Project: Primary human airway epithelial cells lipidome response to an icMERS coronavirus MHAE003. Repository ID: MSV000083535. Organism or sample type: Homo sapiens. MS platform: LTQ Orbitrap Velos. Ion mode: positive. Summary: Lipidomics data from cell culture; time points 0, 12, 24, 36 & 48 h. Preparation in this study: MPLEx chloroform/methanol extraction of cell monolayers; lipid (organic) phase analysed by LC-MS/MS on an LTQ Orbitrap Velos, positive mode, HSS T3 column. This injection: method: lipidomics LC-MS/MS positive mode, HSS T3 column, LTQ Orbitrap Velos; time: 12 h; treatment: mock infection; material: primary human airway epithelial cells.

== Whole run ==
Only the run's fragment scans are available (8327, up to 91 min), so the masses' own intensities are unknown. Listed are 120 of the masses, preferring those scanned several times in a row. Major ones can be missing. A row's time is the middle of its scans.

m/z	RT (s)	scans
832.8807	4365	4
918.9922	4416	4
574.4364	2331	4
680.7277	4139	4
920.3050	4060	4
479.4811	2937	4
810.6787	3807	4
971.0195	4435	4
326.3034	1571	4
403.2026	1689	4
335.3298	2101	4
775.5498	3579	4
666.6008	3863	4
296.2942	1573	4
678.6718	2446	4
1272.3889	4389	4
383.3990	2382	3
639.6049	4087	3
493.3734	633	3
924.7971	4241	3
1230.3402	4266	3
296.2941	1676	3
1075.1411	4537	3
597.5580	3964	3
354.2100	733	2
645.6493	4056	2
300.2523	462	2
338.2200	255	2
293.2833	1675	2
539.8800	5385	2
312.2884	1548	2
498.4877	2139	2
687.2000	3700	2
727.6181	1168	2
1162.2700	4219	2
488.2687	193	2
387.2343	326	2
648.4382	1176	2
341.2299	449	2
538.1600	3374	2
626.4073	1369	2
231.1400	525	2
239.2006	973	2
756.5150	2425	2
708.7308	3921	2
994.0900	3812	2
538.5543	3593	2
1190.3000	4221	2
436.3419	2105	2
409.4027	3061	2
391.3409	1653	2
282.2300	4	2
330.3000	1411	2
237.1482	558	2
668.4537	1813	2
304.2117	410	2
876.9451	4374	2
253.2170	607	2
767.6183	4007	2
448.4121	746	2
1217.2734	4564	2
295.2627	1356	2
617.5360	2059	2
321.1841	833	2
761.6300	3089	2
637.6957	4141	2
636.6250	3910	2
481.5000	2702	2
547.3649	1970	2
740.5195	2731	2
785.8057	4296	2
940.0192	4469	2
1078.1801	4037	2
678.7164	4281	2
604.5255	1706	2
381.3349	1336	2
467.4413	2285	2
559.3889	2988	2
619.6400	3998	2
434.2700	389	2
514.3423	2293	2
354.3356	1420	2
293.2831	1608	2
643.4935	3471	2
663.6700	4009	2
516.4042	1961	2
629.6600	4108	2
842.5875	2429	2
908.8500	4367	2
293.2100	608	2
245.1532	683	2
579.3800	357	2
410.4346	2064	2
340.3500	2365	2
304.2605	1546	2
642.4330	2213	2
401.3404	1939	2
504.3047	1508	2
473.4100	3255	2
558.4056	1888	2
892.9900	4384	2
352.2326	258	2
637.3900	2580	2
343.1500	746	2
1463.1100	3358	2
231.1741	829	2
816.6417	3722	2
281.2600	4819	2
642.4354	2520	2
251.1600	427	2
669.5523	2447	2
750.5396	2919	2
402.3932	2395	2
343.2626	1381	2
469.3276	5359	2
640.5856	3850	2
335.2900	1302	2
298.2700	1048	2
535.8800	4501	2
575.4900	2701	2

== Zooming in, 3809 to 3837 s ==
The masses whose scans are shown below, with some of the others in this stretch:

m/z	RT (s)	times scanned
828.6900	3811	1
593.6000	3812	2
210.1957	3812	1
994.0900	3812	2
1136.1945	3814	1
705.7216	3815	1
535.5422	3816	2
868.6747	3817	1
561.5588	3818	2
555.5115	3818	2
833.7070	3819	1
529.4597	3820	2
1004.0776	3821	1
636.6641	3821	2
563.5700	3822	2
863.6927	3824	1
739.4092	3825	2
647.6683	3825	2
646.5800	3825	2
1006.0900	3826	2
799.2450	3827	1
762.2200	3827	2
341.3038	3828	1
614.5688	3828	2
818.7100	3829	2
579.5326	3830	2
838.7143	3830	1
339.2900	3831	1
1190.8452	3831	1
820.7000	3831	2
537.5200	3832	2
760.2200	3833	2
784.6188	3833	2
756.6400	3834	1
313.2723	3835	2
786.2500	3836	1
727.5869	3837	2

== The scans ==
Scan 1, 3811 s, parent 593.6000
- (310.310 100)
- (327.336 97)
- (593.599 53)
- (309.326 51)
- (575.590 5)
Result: [M+H]+ of C38H76N2O2; probably CCCCCCCCCCCCCCCCCC(=O)NCCNC(=O)CCCCCCCCCCCCCCCCC or a near isomer. Confidence 0.73. Likely class: Fatty Acyls.
Peak formulas, by exact mass: 593.599: precursor; 575.590: C38H75N2O+ (H2O lost); 327.336: C20H43N2O+; 310.310: C20H40NO+; 309.326: C20H41N2+

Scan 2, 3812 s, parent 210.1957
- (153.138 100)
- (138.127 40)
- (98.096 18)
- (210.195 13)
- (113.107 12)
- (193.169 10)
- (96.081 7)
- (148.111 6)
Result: Ion C12H24N3+, likely [M+H]+ of C12H23N3; structure open. Confidence 0.85.
Peak formulas, by exact mass: 210.195: precursor; 193.169: C12H21N2+ (NH3 lost); 153.138: C9H17N2+ (C3H7N lost); 138.127: C9H16N+ (C3H8N2 lost); 113.107: C6H13N2+ (C6H11N lost); 98.096: C6H12N+; 96.081: C6H10N+

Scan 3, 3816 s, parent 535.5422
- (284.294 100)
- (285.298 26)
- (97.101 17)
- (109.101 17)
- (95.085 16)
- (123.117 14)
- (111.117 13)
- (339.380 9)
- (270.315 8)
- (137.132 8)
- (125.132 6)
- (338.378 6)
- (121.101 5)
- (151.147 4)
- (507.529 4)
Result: Fragments with one fitting formula: 137.132 C10H17+, 125.132 C9H17+, 123.117 C9H15+, 111.117 C8H15+, 109.101 C8H13+, 97.101 C7H13+, 95.085 C7H11+.

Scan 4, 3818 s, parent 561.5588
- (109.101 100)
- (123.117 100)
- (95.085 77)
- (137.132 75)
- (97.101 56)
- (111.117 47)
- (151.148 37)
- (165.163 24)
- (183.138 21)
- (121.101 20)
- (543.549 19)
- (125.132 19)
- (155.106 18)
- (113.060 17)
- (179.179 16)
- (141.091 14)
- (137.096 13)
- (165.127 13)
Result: Tentative composition C38H73O2+. Confidence 0.78.
Peak formulas, by exact mass: 543.549: C38H71O+ (H2O lost); 183.138: C11H19O2+; 179.179: C13H23+; 165.163: C12H21+; 165.127: C11H17O+; 155.106: C9H15O2+; 151.148: C11H19+; 141.091: C8H13O2+; 137.132: C10H17+; 137.096: C9H13O+; 125.132: C9H17+; 123.117: C9H15+; 121.101: C9H13+; 113.060: C6H9O2+; 111.117: C8H15+; 109.101: C8H13+; 97.101: C7H13+; 95.085: C7H11+

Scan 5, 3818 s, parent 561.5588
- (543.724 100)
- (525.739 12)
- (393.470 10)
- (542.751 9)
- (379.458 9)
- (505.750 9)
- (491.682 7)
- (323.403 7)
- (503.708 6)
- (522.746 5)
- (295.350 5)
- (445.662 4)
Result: Likely inorganic or metal-containing ion. Confidence 0.65.

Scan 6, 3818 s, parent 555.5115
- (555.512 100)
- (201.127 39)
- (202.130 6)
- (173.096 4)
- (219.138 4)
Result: Candidate ion formulas, none certain: C38H67O2+, score 0.80. Under C38H67O2+: fragment formulas: 219.138 C14H19O2+, 201.127 C14H17O+, 173.096 C12H13O+.

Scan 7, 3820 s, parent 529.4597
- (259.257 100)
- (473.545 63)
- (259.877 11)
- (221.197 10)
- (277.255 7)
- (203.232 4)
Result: Composition C35H61O3+; not identified further. A better scan would help confirm this. Some main peaks are unassigned, so the spectrum may be mixed.

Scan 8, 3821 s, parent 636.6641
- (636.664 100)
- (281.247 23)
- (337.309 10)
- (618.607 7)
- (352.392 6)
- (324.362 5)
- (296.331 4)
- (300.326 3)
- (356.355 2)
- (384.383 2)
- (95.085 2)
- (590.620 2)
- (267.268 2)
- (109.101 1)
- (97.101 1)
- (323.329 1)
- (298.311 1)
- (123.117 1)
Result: Tentative composition C42H86NO2+. Confidence 0.84.
Peak formulas, by exact mass: 636.664: precursor; 590.620: C40H80NO+ (C2H6O lost); 384.383: C24H50NO2+; 352.392: C24H50N+; 337.309: C22H41O2+; 324.362: C22H46N+; 323.329: C22H43O+; 300.326: C19H42NO+; 298.311: C19H40NO+; 296.331: C20H42N+; 281.247: C18H33O2+; 267.268: C18H35O+; 123.117: C9H15+; 109.101: C8H13+; 97.101: C7H13+; 95.085: C7H11+

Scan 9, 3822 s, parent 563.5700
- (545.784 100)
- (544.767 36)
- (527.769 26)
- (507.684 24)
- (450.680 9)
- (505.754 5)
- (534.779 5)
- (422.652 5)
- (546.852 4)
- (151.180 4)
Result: Likely inorganic or metal-containing ion. Confidence 0.65.

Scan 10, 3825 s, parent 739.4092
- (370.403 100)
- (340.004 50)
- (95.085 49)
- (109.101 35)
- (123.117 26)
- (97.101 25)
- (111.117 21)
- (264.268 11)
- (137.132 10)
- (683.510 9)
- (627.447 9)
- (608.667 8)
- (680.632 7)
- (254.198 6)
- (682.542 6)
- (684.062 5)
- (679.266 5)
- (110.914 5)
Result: Fragments with one fitting formula: 137.132 C10H17+, 123.117 C9H15+, 111.117 C8H15+, 109.101 C8H13+, 97.101 C7H13+, 95.085 C7H11+.

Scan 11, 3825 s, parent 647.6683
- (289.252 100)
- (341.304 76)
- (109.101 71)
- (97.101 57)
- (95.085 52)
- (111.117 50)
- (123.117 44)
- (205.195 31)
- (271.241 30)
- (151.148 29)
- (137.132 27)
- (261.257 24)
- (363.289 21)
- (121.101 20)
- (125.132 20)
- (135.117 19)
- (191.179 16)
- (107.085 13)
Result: Fragments with one fitting formula: 151.148 C11H19+, 137.132 C10H17+, 135.117 C10H15+, 125.132 C9H17+, 123.117 C9H15+, 121.101 C9H13+, 111.117 C8H15+, 109.101 C8H13+, 107.085 C8H11+, 97.101 C7H13+, 95.085 C7H11+.

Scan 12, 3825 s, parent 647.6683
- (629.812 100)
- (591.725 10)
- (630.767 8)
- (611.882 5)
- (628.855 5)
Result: Likely inorganic or metal-containing ion. Confidence 0.65.

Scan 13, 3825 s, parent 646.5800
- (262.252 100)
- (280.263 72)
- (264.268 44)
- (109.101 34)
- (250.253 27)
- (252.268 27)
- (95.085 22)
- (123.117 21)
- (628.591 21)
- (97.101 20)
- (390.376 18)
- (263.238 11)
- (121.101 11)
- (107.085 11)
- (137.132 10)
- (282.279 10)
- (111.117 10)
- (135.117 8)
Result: Likely inorganic or metal-containing ion. A better scan would help confirm this. Confidence 0.77.

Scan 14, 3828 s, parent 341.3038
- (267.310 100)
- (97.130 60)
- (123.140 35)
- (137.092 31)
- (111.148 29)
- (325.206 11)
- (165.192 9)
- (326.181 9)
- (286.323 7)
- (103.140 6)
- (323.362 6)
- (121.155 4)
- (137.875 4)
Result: Tentative composition C21H41O3+. A better scan would help confirm this. Some main peaks are unassigned, so the spectrum may be mixed.

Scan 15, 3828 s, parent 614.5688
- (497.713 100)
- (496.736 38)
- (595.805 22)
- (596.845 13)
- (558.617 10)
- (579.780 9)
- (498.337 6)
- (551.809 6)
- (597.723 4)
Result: Likely inorganic or metal-containing ion. Confidence 0.65.

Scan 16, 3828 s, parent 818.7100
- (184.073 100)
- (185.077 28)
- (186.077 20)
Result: Tentative composition C46H97N3O6P+. A better scan would help confirm this. Confidence 0.67.
Peak formulas, by exact mass: 184.073: C5H15NO4P+

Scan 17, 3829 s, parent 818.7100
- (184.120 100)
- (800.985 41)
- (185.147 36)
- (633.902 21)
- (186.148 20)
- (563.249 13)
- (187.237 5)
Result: Tentative composition C46H97N3O6P+. A better scan would help confirm this. Confidence 0.69.
Peak formulas, by exact mass: 186.148: C10H20NO2+

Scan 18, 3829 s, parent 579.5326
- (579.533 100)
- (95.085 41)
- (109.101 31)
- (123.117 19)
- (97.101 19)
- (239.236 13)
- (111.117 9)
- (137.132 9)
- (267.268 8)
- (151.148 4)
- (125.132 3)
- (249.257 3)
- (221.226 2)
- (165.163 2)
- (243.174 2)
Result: Tentative composition C37H71O4+.
Peak formulas, by exact mass: 579.533: precursor; 267.268: C18H35O+; 249.257: C18H33+; 243.174: C17H23O+; 239.236: C16H31O+; 221.226: C16H29+; 165.163: C12H21+; 151.148: C11H19+; 137.132: C10H17+; 125.132: C9H17+; 123.117: C9H15+; 111.117: C8H15+; 109.101: C8H13+; 97.101: C7H13+; 95.085: C7H11+

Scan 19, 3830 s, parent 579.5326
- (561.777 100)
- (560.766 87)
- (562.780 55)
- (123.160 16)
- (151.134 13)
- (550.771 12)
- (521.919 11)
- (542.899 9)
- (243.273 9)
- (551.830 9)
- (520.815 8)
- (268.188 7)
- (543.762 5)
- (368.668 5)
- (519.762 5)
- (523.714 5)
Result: Likely inorganic or metal-containing ion. Confidence 0.65.

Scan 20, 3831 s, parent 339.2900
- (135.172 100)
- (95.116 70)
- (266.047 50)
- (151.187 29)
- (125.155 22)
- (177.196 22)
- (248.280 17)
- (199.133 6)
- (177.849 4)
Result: Tentative composition C21H39O3+. A better scan would help confirm this. Some main peaks are unassigned, so the spectrum may be mixed.

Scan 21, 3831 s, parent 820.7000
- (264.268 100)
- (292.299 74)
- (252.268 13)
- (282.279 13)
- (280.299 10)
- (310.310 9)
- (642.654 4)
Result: Ion C50H94NO7+, likely [M+H-H2O]+ of C50H95NO8; structure open. Confidence 0.97. Likely class: Sphingolipids.
Peak formulas, by exact mass: 642.654: C44H84NO+; 310.310: C20H40NO+; 292.299: C20H38N+; 282.279: C18H36NO+; 280.299: C19H38N+; 264.268: C18H34N+; 252.268: C17H34N+

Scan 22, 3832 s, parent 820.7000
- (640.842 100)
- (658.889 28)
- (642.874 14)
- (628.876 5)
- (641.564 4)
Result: Composition C50H94NO7+; not identified further. A better scan would help confirm this. Some main peaks are unassigned, so the spectrum may be mixed.

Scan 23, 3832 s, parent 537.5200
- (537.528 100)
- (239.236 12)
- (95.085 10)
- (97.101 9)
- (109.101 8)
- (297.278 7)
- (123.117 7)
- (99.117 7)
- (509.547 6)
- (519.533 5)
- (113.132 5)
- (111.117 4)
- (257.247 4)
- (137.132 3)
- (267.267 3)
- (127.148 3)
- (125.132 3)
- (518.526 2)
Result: Fragments with one fitting formula: 137.132 C10H17+, 127.148 C9H19+, 125.132 C9H17+, 123.117 C9H15+, 113.132 C8H17+, 111.117 C8H15+, 109.101 C8H13+, 99.117 C7H15+, 97.101 C7H13+, 95.085 C7H11+. Candidate ion formulas, none certain: C35H69O3+, score 0.27.

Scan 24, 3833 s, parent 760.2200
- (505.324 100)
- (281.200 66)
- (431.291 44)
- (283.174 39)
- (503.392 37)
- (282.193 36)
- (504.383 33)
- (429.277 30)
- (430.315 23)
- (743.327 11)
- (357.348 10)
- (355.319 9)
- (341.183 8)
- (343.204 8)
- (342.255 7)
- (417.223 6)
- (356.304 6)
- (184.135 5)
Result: Likely siloxane background ion. A better scan would help confirm this. Confidence 0.93.

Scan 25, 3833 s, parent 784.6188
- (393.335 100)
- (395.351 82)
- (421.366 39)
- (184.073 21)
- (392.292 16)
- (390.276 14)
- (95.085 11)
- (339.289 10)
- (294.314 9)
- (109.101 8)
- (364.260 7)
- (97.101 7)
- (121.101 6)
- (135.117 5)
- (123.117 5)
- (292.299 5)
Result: Composition C45H87NO7P+; not identified further. Confidence 1.00. Likely class: Glycerophospholipids.
Peak formulas, by exact mass: 421.366: C27H49O3+; 395.351: C25H47O3+; 393.335: C25H45O3+; 390.276: C20H41NO4P+; 364.260: C18H39NO4P+; 339.289: C21H39O3+; 294.314: C20H40N+; 292.299: C20H38N+; 184.073: C5H15NO4P+; 135.117: C10H15+; 123.117: C9H15+; 121.101: C9H13+; 109.101: C8H13+; 97.101: C7H13+; 95.085: C7H11+

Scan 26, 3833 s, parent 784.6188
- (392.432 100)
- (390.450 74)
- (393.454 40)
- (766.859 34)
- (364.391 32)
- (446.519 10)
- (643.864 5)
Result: Tentative composition C45H87NO7P+. Some main peaks are unassigned, so the spectrum may be mixed.

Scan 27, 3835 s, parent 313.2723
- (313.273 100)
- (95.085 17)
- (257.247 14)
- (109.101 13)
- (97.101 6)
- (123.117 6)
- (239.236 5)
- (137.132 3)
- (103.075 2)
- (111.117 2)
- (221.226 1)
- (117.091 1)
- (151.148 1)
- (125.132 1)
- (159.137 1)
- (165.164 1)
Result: Likely the lipid MG 16:0 (C19H38O4, [M+H-H2O]+). Confidence 0.74.
Peak formulas, by exact mass: 313.273: precursor; 257.247: C16H33O2+ (C3H4O lost); 239.236: C16H31O+ (C3H6O2 lost); 221.226: C16H29+ (C3H8O3 lost); 165.164: C12H21+; 159.137: C9H19O2+; 151.148: C11H19+; 137.132: C10H17+; 125.132: C9H17+; 123.117: C9H15+; 117.091: C6H13O2+; 111.117: C8H15+; 109.101: C8H13+; 103.075: C5H11O2+; 97.101: C7H13+; 95.085: C7H11+

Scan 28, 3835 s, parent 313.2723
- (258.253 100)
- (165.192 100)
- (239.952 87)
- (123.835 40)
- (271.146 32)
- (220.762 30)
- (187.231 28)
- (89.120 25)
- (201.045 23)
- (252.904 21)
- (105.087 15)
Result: Composition C19H37O3+; not identified further. A better scan would help confirm this. Some main peaks are unassigned, so the spectrum may be mixed.

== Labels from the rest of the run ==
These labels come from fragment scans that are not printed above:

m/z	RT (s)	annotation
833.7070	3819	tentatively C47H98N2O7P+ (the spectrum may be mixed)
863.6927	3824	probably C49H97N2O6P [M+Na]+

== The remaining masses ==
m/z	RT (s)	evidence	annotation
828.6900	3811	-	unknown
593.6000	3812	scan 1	likely CCCCCCCCCCCCCCCCCC(=O)NCCNC(=O)CCCCCCCCCCCCCCCCC or an isomer, C38H76N2O2 [M+H]+, usually a lab contaminant
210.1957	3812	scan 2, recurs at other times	probably C12H23N3 [M+H]+ (perhaps background, or a peak's tail)
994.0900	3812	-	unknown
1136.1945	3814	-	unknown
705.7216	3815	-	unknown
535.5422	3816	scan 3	unknown
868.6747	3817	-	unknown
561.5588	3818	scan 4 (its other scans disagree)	tentatively C38H73O2+
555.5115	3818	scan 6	unknown
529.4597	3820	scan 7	probably C35H61O3+ (the spectrum may be mixed)
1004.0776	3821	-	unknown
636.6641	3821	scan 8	tentatively C42H86NO2+
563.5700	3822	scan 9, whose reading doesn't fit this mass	unknown
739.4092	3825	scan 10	unknown
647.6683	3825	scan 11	unknown
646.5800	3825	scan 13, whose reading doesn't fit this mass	unknown
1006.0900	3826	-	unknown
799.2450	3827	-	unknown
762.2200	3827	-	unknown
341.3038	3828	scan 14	tentatively C21H41O3+ (the spectrum may be mixed)
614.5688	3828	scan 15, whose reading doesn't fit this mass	unknown
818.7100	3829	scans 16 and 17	tentatively C46H97N3O6P+
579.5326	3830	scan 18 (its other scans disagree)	tentatively C37H71O4+
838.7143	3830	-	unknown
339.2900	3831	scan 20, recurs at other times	tentatively C21H39O3+ (the spectrum may be mixed) (perhaps background, or a peak's tail)
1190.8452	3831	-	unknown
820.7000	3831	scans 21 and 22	probably C50H95NO8 [M+H-H2O]+
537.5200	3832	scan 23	unknown
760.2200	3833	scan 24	probably a siloxane background ion
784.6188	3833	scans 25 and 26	C45H87NO7P+
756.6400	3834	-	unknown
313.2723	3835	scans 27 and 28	likely MG 16:0, C19H38O4 [M+H-H2O]+
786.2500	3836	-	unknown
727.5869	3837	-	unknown